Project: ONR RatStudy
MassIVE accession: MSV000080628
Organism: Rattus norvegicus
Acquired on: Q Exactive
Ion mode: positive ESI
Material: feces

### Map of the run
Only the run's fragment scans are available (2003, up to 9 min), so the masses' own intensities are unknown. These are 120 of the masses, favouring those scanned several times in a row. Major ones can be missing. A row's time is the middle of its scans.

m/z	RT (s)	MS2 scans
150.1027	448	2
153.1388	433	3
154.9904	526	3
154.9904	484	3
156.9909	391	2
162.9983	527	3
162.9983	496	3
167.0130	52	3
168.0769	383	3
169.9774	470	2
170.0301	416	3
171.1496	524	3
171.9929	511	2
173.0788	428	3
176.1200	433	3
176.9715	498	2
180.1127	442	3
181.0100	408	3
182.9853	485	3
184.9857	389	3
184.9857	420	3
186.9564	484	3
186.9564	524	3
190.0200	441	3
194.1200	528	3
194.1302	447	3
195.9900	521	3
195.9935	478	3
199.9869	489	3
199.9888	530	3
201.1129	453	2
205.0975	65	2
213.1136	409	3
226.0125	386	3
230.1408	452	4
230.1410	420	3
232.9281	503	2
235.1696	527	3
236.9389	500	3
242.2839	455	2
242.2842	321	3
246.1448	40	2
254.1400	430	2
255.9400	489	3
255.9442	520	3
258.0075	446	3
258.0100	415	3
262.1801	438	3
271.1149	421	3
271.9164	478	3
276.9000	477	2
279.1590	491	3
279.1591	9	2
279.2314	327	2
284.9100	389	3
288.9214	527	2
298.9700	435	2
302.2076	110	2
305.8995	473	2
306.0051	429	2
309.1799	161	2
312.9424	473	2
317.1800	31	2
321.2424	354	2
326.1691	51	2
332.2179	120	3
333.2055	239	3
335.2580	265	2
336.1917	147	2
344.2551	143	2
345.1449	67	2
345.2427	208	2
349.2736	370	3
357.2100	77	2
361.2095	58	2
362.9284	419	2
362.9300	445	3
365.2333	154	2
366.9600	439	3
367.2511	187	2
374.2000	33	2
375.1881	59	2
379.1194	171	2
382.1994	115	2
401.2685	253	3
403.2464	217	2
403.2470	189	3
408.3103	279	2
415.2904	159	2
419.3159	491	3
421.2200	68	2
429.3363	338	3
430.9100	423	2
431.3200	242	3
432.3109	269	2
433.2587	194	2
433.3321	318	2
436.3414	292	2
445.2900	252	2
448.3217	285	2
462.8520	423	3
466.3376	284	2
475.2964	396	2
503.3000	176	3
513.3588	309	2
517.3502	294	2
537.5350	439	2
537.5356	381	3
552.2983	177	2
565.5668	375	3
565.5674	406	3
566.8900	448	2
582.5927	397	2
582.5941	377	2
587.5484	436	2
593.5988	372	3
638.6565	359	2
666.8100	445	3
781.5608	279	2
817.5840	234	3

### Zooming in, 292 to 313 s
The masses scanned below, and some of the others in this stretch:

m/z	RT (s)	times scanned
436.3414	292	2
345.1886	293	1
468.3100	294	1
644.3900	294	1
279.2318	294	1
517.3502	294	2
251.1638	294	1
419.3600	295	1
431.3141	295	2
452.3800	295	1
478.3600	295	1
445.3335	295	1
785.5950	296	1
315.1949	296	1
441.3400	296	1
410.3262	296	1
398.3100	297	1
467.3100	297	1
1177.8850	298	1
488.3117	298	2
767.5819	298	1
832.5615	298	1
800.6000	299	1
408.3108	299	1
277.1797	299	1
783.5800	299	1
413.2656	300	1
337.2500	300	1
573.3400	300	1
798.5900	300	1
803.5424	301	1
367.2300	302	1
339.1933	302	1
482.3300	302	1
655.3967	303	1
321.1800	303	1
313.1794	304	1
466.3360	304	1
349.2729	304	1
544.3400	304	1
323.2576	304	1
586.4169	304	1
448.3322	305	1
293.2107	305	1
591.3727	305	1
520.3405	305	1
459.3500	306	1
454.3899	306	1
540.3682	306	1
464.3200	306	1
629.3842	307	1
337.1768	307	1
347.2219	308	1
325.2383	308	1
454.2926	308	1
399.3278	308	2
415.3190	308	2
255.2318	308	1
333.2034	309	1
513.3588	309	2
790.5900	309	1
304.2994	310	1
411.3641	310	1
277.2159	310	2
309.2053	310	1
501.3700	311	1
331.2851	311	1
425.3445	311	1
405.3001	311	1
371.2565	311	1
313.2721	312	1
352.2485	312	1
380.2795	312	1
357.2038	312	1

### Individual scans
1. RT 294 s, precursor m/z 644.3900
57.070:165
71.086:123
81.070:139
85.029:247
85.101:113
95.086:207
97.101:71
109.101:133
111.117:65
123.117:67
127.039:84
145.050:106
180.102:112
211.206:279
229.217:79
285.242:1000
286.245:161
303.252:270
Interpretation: Best ion formula, uncertain: C29H58NO14+.
Peaks: 57.070: C4H9+; 71.086: C5H11+; 81.070: C6H9+; 85.029: C4H5O2+; 85.101: C6H13+; 95.086: C7H11+; 97.101: C7H13+; 109.101: C8H13+; 111.117: C8H15+; 123.117: C9H15+; 127.039: C6H7O3+; 145.050: C6H9O4+; 180.102: C10H14NO2+; 211.206: C14H27O+; 229.217: C14H29O2+; 285.242: C17H33O3+; 303.252: C17H35O4+

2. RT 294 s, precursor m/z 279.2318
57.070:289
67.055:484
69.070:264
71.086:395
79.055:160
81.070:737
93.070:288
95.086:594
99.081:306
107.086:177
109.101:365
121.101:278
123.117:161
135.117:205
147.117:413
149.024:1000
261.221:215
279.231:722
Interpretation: Composition C18H31O2+; not identified further. Confidence 1.00. Likely class: Fatty Acyls.
Peaks: 57.070: C4H9+; 67.055: C5H7+; 69.070: C5H9+; 71.086: C5H11+; 79.055: C6H7+; 81.070: C6H9+; 93.070: C7H9+; 95.086: C7H11+; 99.081: C6H11O+; 107.086: C8H11+; 109.101: C8H13+; 121.101: C9H13+; 123.117: C9H15+; 135.117: C10H15+; 147.117: C11H15+; 261.221: C18H29O+ (loss of H2O); 279.231: C18H31O2+ precursor

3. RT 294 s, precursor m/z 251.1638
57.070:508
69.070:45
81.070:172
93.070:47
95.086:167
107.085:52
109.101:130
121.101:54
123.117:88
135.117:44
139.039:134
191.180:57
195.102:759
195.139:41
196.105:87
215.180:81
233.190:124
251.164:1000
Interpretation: Likely formula C15H22O3 ([M+H]+, ion C15H23O3+). Confidence 0.98.
Candidates for C15H22O3 [M+H]+, with the chance of each: 3,5-Di-Tert-Butyl-4-Hydroxybenzoic Acid, CC(C)(C)c1cc(C(=O)O)cc(C(C)(C)C)c1O: 15%; something else: 85%
Peaks: 57.070: C4H9+; 69.070: C5H9+; 81.070: C6H9+; 93.070: C7H9+; 95.086: C7H11+; 107.085: C8H11+; 109.101: C8H13+; 121.101: C9H13+; 123.117: C9H15+; 135.117: C10H15+; 139.039: C7H7O3+; 195.102: C11H15O3+ (loss of C4H8); 195.139: C12H19O2+ (loss of C3H4O); 251.164: C15H23O3+ precursor

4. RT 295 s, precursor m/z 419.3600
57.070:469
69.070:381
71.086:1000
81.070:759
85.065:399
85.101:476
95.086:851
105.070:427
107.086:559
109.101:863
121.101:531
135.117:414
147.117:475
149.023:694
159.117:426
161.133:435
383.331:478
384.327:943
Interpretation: By mass alone: 161.133 C12H17+, 159.117 C12H15+, 147.117 C11H15+, 135.117 C10H15+, 121.101 C9H13+, 109.101 C8H13+, 107.086 C8H11+, 105.070 C8H9+, 95.086 C7H11+, 85.101 C6H13+, 81.070 C6H9+, 71.086 C5H11+, 69.070 C5H9+, 57.070 C4H9+.

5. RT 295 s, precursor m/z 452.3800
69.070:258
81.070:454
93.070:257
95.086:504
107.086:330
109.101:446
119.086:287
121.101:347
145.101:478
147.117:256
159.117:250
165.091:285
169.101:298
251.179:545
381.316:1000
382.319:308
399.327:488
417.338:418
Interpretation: By mass alone: 169.101 C13H13+, 159.117 C12H15+, 147.117 C11H15+, 145.101 C11H13+, 121.101 C9H13+, 119.086 C9H11+, 109.101 C8H13+, 107.086 C8H11+, 95.086 C7H11+, 93.070 C7H9+, 81.070 C6H9+, 69.070 C5H9+.

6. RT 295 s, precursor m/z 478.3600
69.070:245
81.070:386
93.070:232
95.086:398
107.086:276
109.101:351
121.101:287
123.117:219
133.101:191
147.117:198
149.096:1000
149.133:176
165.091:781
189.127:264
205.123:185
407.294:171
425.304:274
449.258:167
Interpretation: By mass alone: 149.133 C11H17+, 147.117 C11H15+, 133.101 C10H13+, 123.117 C9H15+, 121.101 C9H13+, 109.101 C8H13+, 107.086 C8H11+, 95.086 C7H11+, 93.070 C7H9+, 81.070 C6H9+, 69.070 C5H9+.

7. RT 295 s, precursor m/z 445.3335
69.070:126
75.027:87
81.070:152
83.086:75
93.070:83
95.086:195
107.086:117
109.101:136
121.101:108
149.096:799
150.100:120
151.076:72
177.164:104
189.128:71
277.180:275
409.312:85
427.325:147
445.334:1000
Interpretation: Composition C28H45O4+; not identified further. Confidence 0.99.
Peaks: 69.070: C5H9+; 81.070: C6H9+; 83.086: C6H11+; 93.070: C7H9+; 95.086: C7H11+; 107.086: C8H11+; 109.101: C8H13+; 121.101: C9H13+; 149.096: C10H13O+; 151.076: C9H11O2+; 177.164: C13H21+; 189.128: C13H17O+; 277.180: C17H25O3+; 409.312: C28H41O2+ (loss of 2 H2O); 445.334: C28H45O4+ precursor

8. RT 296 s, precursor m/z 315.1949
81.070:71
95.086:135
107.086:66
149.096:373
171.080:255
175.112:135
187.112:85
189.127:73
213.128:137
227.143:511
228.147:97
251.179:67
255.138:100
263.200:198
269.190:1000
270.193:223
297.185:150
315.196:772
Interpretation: [M+H]+ of C20H26O3; a weak lead is CC(C)c1ccc2c(c1)C(=O)CC1C(C)(C(=O)O)CCCC21C or something close to it. Confidence 0.67.
Candidates for C20H26O3 [M+H]+, with the chance of each: CC(C)c1ccc2c(c1)C(=O)CC1C(C)(C(=O)O)CCCC21C: 49%; CC(C)c1cc2c(cc1O)C1(C)CCCC3(C)C(=O)OC(C2)C31: 6%; CC(C)c1cc2c(cc1O)C13CCCC(C)(COC1=O)C3CC2: 4%; something else: 41%
Peaks: 81.070: C6H9+; 95.086: C7H11+; 107.086: C8H11+; 149.096: C10H13O+; 171.080: C12H11O+; 175.112: C12H15O+; 187.112: C13H15O+; 189.127: C13H17O+; 213.128: C15H17O+; 227.143: C16H19O+ (loss of C4H8O2); 251.179: C19H23+ (loss of CH2O2 + H2O); 255.138: C17H19O2+ (loss of C3H8O); 269.190: C19H25O+ (loss of CH2O2); 297.185: C20H25O2+ (loss of H2O); 315.196: C20H27O3+ precursor

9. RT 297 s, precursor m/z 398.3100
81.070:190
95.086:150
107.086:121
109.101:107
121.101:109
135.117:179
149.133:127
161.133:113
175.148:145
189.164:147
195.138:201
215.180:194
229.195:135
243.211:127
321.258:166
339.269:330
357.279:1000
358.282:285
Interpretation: By mass alone: 161.133 C12H17+, 149.133 C11H17+, 135.117 C10H15+, 121.101 C9H13+, 109.101 C8H13+, 107.086 C8H11+, 95.086 C7H11+, 81.070 C6H9+.

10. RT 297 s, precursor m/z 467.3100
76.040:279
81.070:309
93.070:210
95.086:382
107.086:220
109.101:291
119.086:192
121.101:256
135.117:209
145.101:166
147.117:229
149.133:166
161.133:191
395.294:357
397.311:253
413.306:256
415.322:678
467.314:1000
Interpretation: By mass alone: 161.133 C12H17+, 149.133 C11H17+, 147.117 C11H15+, 145.101 C11H13+, 135.117 C10H15+, 121.101 C9H13+, 119.086 C9H11+, 109.101 C8H13+, 107.086 C8H11+, 95.086 C7H11+, 93.070 C7H9+, 81.070 C6H9+, 76.040 C2H6NO2+.

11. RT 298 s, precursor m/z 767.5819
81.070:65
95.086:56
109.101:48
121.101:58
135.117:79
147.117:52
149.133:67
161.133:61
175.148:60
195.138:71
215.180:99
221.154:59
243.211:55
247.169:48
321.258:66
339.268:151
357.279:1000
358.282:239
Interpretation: [M+H]+ of C48H78O7; a weak lead is CC(CCC(=O)OC1CCC2(C)C(CCC3C2CC(O)C2(C)C(C(C)CCC(=O)O)CCC32)C1)C1CCC2C3CCC4CC(O)CCC4(C)C3CC(O)C12C or something close to it. Confidence 0.51. Likely class: Steroids and steroid derivatives.
Peaks: 81.070: C6H9+; 95.086: C7H11+; 109.101: C8H13+; 121.101: C9H13+; 135.117: C10H15+; 147.117: C11H15+; 149.133: C11H17+; 161.133: C12H17+; 175.148: C13H19+; 195.138: C12H19O2+; 215.180: C16H23+; 221.154: C14H21O2+; 243.211: C18H27+; 247.169: C16H23O2+; 321.258: C24H33+; 339.268: C24H35O+; 357.279: C24H37O2+

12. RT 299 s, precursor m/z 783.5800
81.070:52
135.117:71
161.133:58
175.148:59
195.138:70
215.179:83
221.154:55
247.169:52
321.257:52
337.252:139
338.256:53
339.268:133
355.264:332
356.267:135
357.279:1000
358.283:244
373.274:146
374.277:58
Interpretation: [M+H]+ of C48H78O8; a weak lead is CC(CCC(=O)O)C1CCC2C3C(O)CC4CC(OC(=O)CCC(C)C5CCC6C7C(O)CC8CC(O)CCC8(C)C7CC(O)C56C)CCC4(C)C3CCC12C or something close to it. Confidence 0.51.
Candidates for C48H78O8 [M+H]+, with the chance of each: CC(CCC(=O)O)C1CCC2C3C(O)CC4CC(OC(=O)CCC(C)C5CCC6C7C(O)CC8CC(O)CCC8(C)C7CC(O)C56C)CCC4(C)C3CCC12C: 38%; CC(CCC(=O)OC1CCC2(C)C(C1)CC(O)C1C2CC(O)C2(C)C(C(C)CCC(=O)O)CCC12)C1CCC2C3CCC4CC(O)CCC4(C)C3CC(O)C12C: 10%; CC(CCC(=O)OC1CCC2(C)C(C1)CC(O)C1C2CC(O)C2(C)C(C(C)CCC(=O)O)CCC12)C1CCC2C3C(O)CC4CC(O)CCC4(C)C3CCC12C: 7%; something else: 45%
Peaks: 81.070: C6H9+; 135.117: C10H15+; 161.133: C12H17+; 175.148: C13H19+; 195.138: C12H19O2+; 215.179: C16H23+; 221.154: C14H21O2+; 247.169: C16H23O2+; 321.257: C24H33+; 337.252: C24H33O+; 339.268: C24H35O+; 355.264: C24H35O2+; 357.279: C24H37O2+; 373.274: C24H37O3+

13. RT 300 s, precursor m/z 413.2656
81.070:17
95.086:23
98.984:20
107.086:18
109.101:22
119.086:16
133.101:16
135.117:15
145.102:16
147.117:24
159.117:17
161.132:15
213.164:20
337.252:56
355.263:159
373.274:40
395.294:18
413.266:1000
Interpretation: Composition C24H38NaO4+; not identified further. Confidence 1.00. Likely class: Steroids and steroid derivatives.
Peaks: 81.070: C6H9+; 95.086: C7H11+; 107.086: C8H11+; 109.101: C8H13+; 119.086: C9H11+; 133.101: C10H13+; 135.117: C10H15+; 145.102: C11H13+; 147.117: C11H15+; 159.117: C12H15+; 161.132: C12H17+; 213.164: C16H21+; 413.266: C24H38NaO4+ precursor

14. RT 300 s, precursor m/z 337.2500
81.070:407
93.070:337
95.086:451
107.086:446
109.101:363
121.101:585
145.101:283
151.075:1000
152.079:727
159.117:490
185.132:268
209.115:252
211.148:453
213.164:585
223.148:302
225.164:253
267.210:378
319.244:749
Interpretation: Best ion formula, uncertain: C24H33O+. May be an in-source fragment. Confidence 0.60.
Peaks: 81.070: C6H9+; 93.070: C7H9+; 95.086: C7H11+; 107.086: C8H11+; 109.101: C8H13+; 121.101: C9H13+; 145.101: C11H13+; 159.117: C12H15+; 185.132: C14H17+; 211.148: C16H19+; 213.164: C16H21+; 223.148: C17H19+; 225.164: C17H21+; 267.210: C20H27+ (loss of C4H6O); 319.244: C24H31+ (loss of H2O)

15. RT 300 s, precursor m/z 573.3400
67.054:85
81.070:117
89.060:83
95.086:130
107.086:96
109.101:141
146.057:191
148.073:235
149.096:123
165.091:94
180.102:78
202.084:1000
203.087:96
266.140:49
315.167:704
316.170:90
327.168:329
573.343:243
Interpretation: By mass alone: 109.101 C8H13+, 107.086 C8H11+, 95.086 C7H11+, 89.060 C4H9O2+, 81.070 C6H9+, 67.054 C5H7+.

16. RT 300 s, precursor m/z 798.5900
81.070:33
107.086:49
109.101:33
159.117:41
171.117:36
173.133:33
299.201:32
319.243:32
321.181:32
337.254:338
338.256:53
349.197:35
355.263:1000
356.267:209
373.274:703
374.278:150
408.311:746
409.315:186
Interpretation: [2M+NH4]+ of C24H38O4; a weak lead is 7alpha-hydroxy-3-oxo-5beta-cholan-24-oate, CC(CCC(=O)O)C1CCC2C3C(O)CC4CC(=O)CCC4(C)C3CCC12C or something close to it. Confidence 0.62. Likely class: Steroids and steroid derivatives. Another ion of the same compound would help confirm this.
Peaks: 107.086: C8H11+; 159.117: C12H15+; 337.254: C24H33O+; 355.263: C24H35O2+; 373.274: C24H37O3+; 408.311: C24H42NO4+

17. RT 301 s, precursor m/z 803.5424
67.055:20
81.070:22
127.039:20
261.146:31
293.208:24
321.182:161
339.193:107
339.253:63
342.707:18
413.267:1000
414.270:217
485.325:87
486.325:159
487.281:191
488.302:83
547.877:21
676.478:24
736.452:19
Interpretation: Comes out with scan 16, and the two masses fit one molecule, C24H38O4, as [2M+NH4]+ there and [2M+Na]+ here. The ion is then C48H76NaO8+.
Peaks: 321.182: C20H26NaO2+; 339.193: C20H28NaO3+; 487.281: C30H40NaO4+

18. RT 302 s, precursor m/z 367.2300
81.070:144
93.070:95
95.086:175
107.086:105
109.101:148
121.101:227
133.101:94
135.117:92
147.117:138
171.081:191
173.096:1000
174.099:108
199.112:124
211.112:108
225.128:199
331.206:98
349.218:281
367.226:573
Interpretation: Composition C24H31O3+; not identified further. Confidence 1.00. Likely class: Steroids and steroid derivatives.
Peaks: 81.070: C6H9+; 93.070: C7H9+; 95.086: C7H11+; 107.086: C8H11+; 109.101: C8H13+; 121.101: C9H13+; 133.101: C10H13+; 135.117: C10H15+; 147.117: C11H15+; 171.081: C12H11O+; 173.096: C12H13O+; 199.112: C14H15O+; 211.112: C15H15O+; 225.128: C16H17O+; 331.206: C24H27O+ (loss of 2 H2O); 349.218: C24H29O2+ (loss of H2O); 367.226: C24H31O3+ precursor

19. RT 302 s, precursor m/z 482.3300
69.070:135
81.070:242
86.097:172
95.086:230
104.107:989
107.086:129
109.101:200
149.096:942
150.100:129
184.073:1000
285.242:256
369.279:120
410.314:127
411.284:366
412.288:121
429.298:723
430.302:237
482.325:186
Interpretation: By mass alone: 109.101 C8H13+, 107.086 C8H11+, 104.107 C5H14NO+, 95.086 C7H11+, 86.097 C5H12N+, 81.070 C6H9+, 69.070 C5H9+. Commonly read as 104.107 (choline), though other structures fit.

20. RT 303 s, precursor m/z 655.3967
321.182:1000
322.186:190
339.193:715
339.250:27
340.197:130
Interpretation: Best ion formula, uncertain: C40H56NaO6+. Confidence 0.75.
Peaks: 321.182: C20H26NaO2+; 339.193: C20H28NaO3+

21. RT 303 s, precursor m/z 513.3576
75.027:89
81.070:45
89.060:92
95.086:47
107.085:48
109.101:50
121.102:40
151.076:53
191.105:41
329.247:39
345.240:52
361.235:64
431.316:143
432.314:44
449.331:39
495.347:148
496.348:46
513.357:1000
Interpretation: Best ion formula, uncertain: C32H49O5+. A better scan would help confirm this. Confidence 0.79.
Candidates for C32H48O5 [M+H]+, with the chance of each: AKBA, CC(=O)OC1CCC2(C)C(CCC3(C)C2C(=O)C=C2C4C(C)C(C)CCC4(C)CCC23C)C1(C)C(=O)O: 25%; something else: 75%
Peaks: 81.070: C6H9+; 95.086: C7H11+; 107.085: C8H11+; 109.101: C8H13+; 121.102: C9H13+; 151.076: C9H11O2+; 329.247: C22H33O2+; 361.235: C22H33O4+; 431.316: C27H43O4+ (loss of C5H6O); 495.347: C32H47O4+ (loss of H2O); 513.357: C32H49O5+ precursor

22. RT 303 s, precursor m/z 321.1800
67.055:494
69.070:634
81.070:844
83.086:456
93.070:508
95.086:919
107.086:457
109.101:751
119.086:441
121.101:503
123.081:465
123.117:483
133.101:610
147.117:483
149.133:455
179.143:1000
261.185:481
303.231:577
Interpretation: By mass alone: 149.133 C11H17+, 147.117 C11H15+, 133.101 C10H13+, 123.117 C9H15+, 121.101 C9H13+, 119.086 C9H11+, 109.101 C8H13+, 107.086 C8H11+, 95.086 C7H11+, 93.070 C7H9+, 83.086 C6H11+, 81.070 C6H9+, 69.070 C5H9+, 67.055 C5H7+. Formula candidates: C17H25N2O4+, score 0.22.

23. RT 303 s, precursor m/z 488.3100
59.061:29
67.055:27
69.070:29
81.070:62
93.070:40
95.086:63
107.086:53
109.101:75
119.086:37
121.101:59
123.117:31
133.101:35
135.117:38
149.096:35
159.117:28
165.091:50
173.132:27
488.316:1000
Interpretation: By mass alone: 173.132 C13H17+, 159.117 C12H15+, 135.117 C10H15+, 133.101 C10H13+, 123.117 C9H15+, 121.101 C9H13+, 119.086 C9H11+, 109.101 C8H13+, 107.086 C8H11+, 95.086 C7H11+, 93.070 C7H9+, 81.070 C6H9+, 69.070 C5H9+, 67.055 C5H7+, 59.061 C2H7N2+.

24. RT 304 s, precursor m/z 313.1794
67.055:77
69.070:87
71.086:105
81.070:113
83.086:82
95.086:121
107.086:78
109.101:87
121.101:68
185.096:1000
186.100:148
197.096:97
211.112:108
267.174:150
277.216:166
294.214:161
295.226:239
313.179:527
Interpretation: Likely formula C20H24O3 ([M+H]+, ion C20H25O3+). Confidence 0.82.
Candidates, with the chance of each: Cc1c2c(cc3occc13)C1(C)CCCC(C)(C(=O)O)C1CC2 as [M+H]+: 7%; C=C(CO)c1ccc2c(c1)C(O)CC1C(C)(C(=O)O)CCCC21C as [M+H-H2O]+: 4%; something else: 89%
Peaks: 67.055: C5H7+; 69.070: C5H9+; 71.086: C5H11+; 81.070: C6H9+; 83.086: C6H11+; 95.086: C7H11+; 107.086: C8H11+; 109.101: C8H13+; 121.101: C9H13+; 185.096: C13H13O+; 197.096: C14H13O+; 211.112: C15H15O+; 267.174: C19H23O+ (loss of CH2O2); 313.179: C20H25O3+ precursor

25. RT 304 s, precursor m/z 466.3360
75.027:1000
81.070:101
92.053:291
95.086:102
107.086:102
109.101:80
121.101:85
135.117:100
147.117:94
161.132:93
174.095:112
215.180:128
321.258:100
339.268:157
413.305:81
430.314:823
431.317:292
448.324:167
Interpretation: Likely formula C27H47NO3S ([M+H]+, ion C27H48NO3S+). Confidence 0.84. Likely class: Steroids and steroid derivatives.
Candidates for C27H47NO3S [M+H]+, with the chance of each: CSCCNC(=O)CCC(C)C1CCC2C3CCC4CC(O)CCC4(C)C3CC(O)C12C: 16%; CSCCNC(=O)CCC(C)C1CCC2C3C(O)CC4CC(O)CCC4(C)C3CCC12C: 11%; CSCCNC(=O)CCC(C)C1CCC2C3CC(O)C4CC(O)CCC4(C)C3CCC12C (in silico): 3%; something else: 70%
Peaks: 75.027: C3H7S+; 81.070: C6H9+; 92.053: C3H10NS+; 95.086: C7H11+; 107.086: C8H11+; 109.101: C8H13+; 121.101: C9H13+; 135.117: C10H15+; 147.117: C11H15+; 161.132: C12H17+; 174.095: C8H16NOS+; 215.180: C16H23+; 321.258: C24H33+; 339.268: C24H35O+; 430.314: C27H44NOS+ (loss of 2 H2O); 448.324: C27H46NO2S+ (loss of H2O)

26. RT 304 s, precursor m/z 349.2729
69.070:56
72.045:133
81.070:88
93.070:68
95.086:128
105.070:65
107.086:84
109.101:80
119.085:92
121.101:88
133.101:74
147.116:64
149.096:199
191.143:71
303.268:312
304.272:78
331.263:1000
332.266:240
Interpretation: Likely formula C22H36O3 ([M+H]+, ion C22H37O3+). Confidence 0.82.
Peaks: 69.070: C5H9+; 81.070: C6H9+; 93.070: C7H9+; 95.086: C7H11+; 105.070: C8H9+; 107.086: C8H11+; 109.101: C8H13+; 119.085: C9H11+; 121.101: C9H13+; 133.101: C10H13+; 147.116: C11H15+; 149.096: C10H13O+; 191.143: C13H19O+; 303.268: C21H35O+ (loss of CH2O2); 331.263: C22H35O2+ (loss of H2O)

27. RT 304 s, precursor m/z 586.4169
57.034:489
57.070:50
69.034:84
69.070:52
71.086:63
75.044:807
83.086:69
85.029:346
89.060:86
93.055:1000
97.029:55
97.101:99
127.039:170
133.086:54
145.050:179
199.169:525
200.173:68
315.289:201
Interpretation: Likely formula C28H56O11 ([M+NH4]+, ion C28H60NO11+). Confidence 0.77.
Peaks: 57.034: C3H5O+; 57.070: C4H9+; 69.034: C4H5O+; 69.070: C5H9+; 71.086: C5H11+; 75.044: C3H7O2+; 83.086: C6H11+; 85.029: C4H5O2+; 89.060: C4H9O2+; 93.055: C3H9O3+; 97.029: C5H5O2+; 97.101: C7H13+; 127.039: C6H7O3+; 133.086: C6H13O3+; 145.050: C6H9O4+; 199.169: C12H23O2+; 315.289: C19H39O3+

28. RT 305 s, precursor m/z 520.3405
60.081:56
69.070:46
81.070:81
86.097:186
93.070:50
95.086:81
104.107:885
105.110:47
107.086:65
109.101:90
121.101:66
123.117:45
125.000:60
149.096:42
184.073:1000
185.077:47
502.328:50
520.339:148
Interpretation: [M+H]+ of LPC 18:2, C26H50NO7P (rule-based lipid annotation). Double-bond position and branching are not determined.
Peaks: 60.081: C3H10N+; 69.070: C5H9+; 81.070: C6H9+; 86.097: C5H12N+; 93.070: C7H9+; 95.086: C7H11+; 104.107: C5H14NO+; 107.086: C8H11+; 109.101: C8H13+; 121.101: C9H13+; 123.117: C9H15+; 125.000: C2H6O4P+; 149.096: C10H13O+; 184.073: C5H15NO4P+; 502.328: C26H49NO6P+ (loss of H2O); 520.339: C26H51NO7P+ precursor

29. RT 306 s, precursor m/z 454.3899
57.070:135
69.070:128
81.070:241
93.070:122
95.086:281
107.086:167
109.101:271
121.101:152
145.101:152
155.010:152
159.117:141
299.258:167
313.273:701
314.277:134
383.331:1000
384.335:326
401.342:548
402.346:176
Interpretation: Composition C27H52NO4+; not identified further. Confidence 1.00. Likely class: Steroids and steroid derivatives.
Peaks: 57.070: C4H9+; 69.070: C5H9+; 81.070: C6H9+; 93.070: C7H9+; 95.086: C7H11+; 107.086: C8H11+; 109.101: C8H13+; 121.101: C9H13+; 145.101: C11H13+; 159.117: C12H15+; 299.258: C18H35O3+; 313.273: C19H37O3+; 383.331: C27H43O+; 401.342: C27H45O2+ (loss of 2 H2O + NH3)

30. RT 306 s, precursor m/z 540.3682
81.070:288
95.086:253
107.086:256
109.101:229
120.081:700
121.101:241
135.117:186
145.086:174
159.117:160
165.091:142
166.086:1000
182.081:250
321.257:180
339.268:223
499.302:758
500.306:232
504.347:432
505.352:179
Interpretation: Likely formula C33H49NO5 ([M+H]+, ion C33H50NO5+). Confidence 0.92. Likely class: Steroids and steroid derivatives.
Candidates for C33H49NO5 [M+H]+, with the chance of each: Phe-DCA, CC(CCC(=O)NC(Cc1ccccc1)C(=O)O)C1CCC2C3CCC4CC(O)CCC4(C)C3CC(O)C12C: 9%; Phenylalanine conjugated chenodeoxycholic acid, CC(CCC(=O)NC(Cc1ccccc1)C(=O)O)C1CCC2C3C(O)CC4CC(O)CCC4(C)C3CCC12C: 7%; something else: 84%
Peaks: 81.070: C6H9+; 95.086: C7H11+; 107.086: C8H11+; 109.101: C8H13+; 120.081: C8H10N+; 121.101: C9H13+; 135.117: C10H15+; 145.086: C7H13O3+; 159.117: C12H15+; 165.091: C10H13O2+; 166.086: C9H12NO2+; 182.081: C9H12NO3+; 321.257: C24H33+; 339.268: C24H35O+; 504.347: C33H46NO3+ (loss of 2 H2O)

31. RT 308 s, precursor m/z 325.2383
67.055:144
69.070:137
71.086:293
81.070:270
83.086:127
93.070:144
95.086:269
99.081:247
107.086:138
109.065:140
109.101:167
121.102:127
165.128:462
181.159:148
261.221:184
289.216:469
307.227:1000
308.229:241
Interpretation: Level 3: related to FA 18:2;O, with +CO (+27.9949 Da). 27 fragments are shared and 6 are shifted. So [M+H]+ of C19H32O4. The formula is firmer than the structure.
Peaks: 67.055: C5H7+; 69.070: C5H9+; 71.086: C5H11+; 81.070: C6H9+; 83.086: C6H11+; 93.070: C7H9+; 95.086: C7H11+; 99.081: C6H11O+; 107.086: C8H11+; 109.065: C7H9O+; 109.101: C8H13+; 121.102: C9H13+; 165.128: C11H17O+; 181.159: C12H21O+; 261.221: C18H29O+ (loss of CH2O2 + H2O); 289.216: C19H29O2+ (loss of 2 H2O); 307.227: C19H31O3+ (loss of H2O)

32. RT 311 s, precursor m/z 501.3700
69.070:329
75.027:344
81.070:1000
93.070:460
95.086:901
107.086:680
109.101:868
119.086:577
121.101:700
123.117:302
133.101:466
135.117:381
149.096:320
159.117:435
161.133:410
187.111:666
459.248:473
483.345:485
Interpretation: By mass alone: 161.133 C12H17+, 159.117 C12H15+, 135.117 C10H15+, 133.101 C10H13+, 123.117 C9H15+, 121.101 C9H13+, 119.086 C9H11+, 109.101 C8H13+, 107.086 C8H11+, 95.086 C7H11+, 93.070 C7H9+, 81.070 C6H9+, 69.070 C5H9+. Formula candidates: C28H54O5P+, score 0.15; C30H49N2O4+, score 0.09.

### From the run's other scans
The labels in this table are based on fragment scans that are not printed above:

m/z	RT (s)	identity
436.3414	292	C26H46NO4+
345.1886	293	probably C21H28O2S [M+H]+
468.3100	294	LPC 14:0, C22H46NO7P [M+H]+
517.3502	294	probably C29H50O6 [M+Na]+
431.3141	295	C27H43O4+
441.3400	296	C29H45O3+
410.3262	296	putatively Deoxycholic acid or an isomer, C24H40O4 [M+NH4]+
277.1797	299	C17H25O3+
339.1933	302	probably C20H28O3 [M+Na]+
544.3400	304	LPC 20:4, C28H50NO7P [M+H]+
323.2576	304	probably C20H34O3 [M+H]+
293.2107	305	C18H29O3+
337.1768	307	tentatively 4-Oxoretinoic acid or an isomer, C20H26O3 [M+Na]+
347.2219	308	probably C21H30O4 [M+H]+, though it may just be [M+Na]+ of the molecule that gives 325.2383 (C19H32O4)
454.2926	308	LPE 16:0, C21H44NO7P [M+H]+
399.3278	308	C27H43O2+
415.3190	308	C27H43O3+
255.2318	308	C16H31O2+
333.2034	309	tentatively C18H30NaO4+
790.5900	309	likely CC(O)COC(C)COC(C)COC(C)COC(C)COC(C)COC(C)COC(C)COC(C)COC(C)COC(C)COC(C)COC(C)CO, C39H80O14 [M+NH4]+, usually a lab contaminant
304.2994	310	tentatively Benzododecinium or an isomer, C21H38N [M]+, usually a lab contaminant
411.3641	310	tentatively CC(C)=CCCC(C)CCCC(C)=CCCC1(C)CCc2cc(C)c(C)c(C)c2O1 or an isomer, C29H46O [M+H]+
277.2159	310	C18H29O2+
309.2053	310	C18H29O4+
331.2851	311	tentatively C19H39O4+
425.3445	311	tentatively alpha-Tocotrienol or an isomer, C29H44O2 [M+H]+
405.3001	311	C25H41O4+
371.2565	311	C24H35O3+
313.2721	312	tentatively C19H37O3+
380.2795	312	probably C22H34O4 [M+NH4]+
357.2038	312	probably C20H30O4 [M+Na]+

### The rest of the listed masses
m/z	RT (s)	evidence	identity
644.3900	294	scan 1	tentatively C29H58NO14+
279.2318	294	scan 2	C18H31O2+
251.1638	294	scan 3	probably C15H22O3 [M+H]+
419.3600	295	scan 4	unlabelled
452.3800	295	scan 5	unlabelled
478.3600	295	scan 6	unlabelled
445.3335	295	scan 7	C28H45O4+
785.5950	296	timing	probably [2M+H]+ of the molecule that gives 410.3262 (putatively Deoxycholic acid or an isomer)
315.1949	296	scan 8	tentatively CC(C)c1ccc2c(c1)C(=O)CC1C(C)(C(=O)O)CCCC21C or an isomer, C20H26O3 [M+H]+
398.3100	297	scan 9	unlabelled
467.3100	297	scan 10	unlabelled
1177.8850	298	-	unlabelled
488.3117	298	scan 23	unlabelled
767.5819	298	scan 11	tentatively CC(CCC(=O)OC1CCC2(C)C(CCC3C2CC(O)C2(C)C(C(C)CCC(=O)O)CCC32)C1)C1CCC2C3CCC4CC(O)CCC4(C)C3CC(O)C12C or an isomer, C48H78O7 [M+H]+
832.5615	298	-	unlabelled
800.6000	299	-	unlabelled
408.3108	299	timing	probably [M+NH4]+ of the molecule that gives 798.5900 (tentatively 7alpha-hydroxy-3-oxo-5beta-cholan-24-oate or an isomer)
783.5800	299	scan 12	tentatively CC(CCC(=O)O)C1CCC2C3C(O)CC4CC(OC(=O)CCC(C)C5CCC6C7C(O)CC8CC(O)CCC8(C)C7CC(O)C56C)CCC4(C)C3CCC12C or an isomer, C48H78O8 [M+H]+
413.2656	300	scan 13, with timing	probably [M+Na]+ of the molecule that gives 798.5900 (tentatively 7alpha-hydroxy-3-oxo-5beta-cholan-24-oate or an isomer)
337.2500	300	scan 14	tentatively C24H33O+
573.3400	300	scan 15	unlabelled
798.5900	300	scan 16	tentatively 7alpha-hydroxy-3-oxo-5beta-cholan-24-oate or an isomer, C24H38O4 [2M+NH4]+
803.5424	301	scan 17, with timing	probably [2M+Na]+ of the molecule that gives 798.5900 (tentatively 7alpha-hydroxy-3-oxo-5beta-cholan-24-oate or an isomer)
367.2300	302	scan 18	C24H31O3+
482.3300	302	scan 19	unlabelled
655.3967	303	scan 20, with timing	probably [2M+Na]+ of the molecule that gives 339.1933 (C20H28O3)
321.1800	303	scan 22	unlabelled
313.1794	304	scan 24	probably C20H24O3 [M+H]+
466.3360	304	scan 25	probably C27H47NO3S [M+H]+
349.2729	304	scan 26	probably C22H36O3 [M+H]+
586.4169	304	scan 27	probably C28H56O11 [M+NH4]+
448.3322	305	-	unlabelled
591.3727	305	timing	probably [M+Na]+ of the molecule that gives 586.4169 (C28H56O11)
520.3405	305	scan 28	LPC 18:2, C26H50NO7P [M+H]+
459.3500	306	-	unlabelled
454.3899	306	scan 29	C27H52NO4+
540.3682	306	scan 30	probably C33H49NO5 [M+H]+
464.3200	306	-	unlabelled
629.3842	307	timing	probably [2M+H]+ of the molecule that gives 337.1768 (tentatively 4-Oxoretinoic acid or an isomer)
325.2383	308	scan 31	probably C19H32O4 [M+H]+
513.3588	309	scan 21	tentatively C32H49O5+
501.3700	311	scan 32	unlabelled
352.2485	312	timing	probably [M+NH4]+ of the molecule that gives 357.2038 (C20H30O4)

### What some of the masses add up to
- At 296 s, 2 masses probably come from one molecule, putatively Deoxycholic acid or an isomer (C24H40O4): 410.3262 [M+NH4]+ and 785.5950 [2M+H]+.
- At 300 s, 4 masses probably come from one molecule, tentatively 7alpha-hydroxy-3-oxo-5beta-cholan-24-oate or an isomer (C24H38O4): 798.5900 [2M+NH4]+, 413.2656 [M+Na]+, 408.3108 [M+NH4]+ and 803.5424 [2M+Na]+.
- At 302 s, 2 masses probably come from one molecule, C20H28O3: 339.1933 [M+Na]+ and 655.3967 [2M+Na]+.
- At 304 s, 2 masses probably come from one molecule, C28H56O11: 586.4169 [M+NH4]+ and 591.3727 [M+Na]+.
- At 307 s, 2 masses probably come from one molecule, tentatively 4-Oxoretinoic acid or an isomer (C20H26O3): 337.1768 [M+Na]+ and 629.3842 [2M+H]+.
- At 312 s, 2 masses probably come from one molecule, C20H30O4: 357.2038 [M+Na]+ and 352.2485 [M+NH4]+.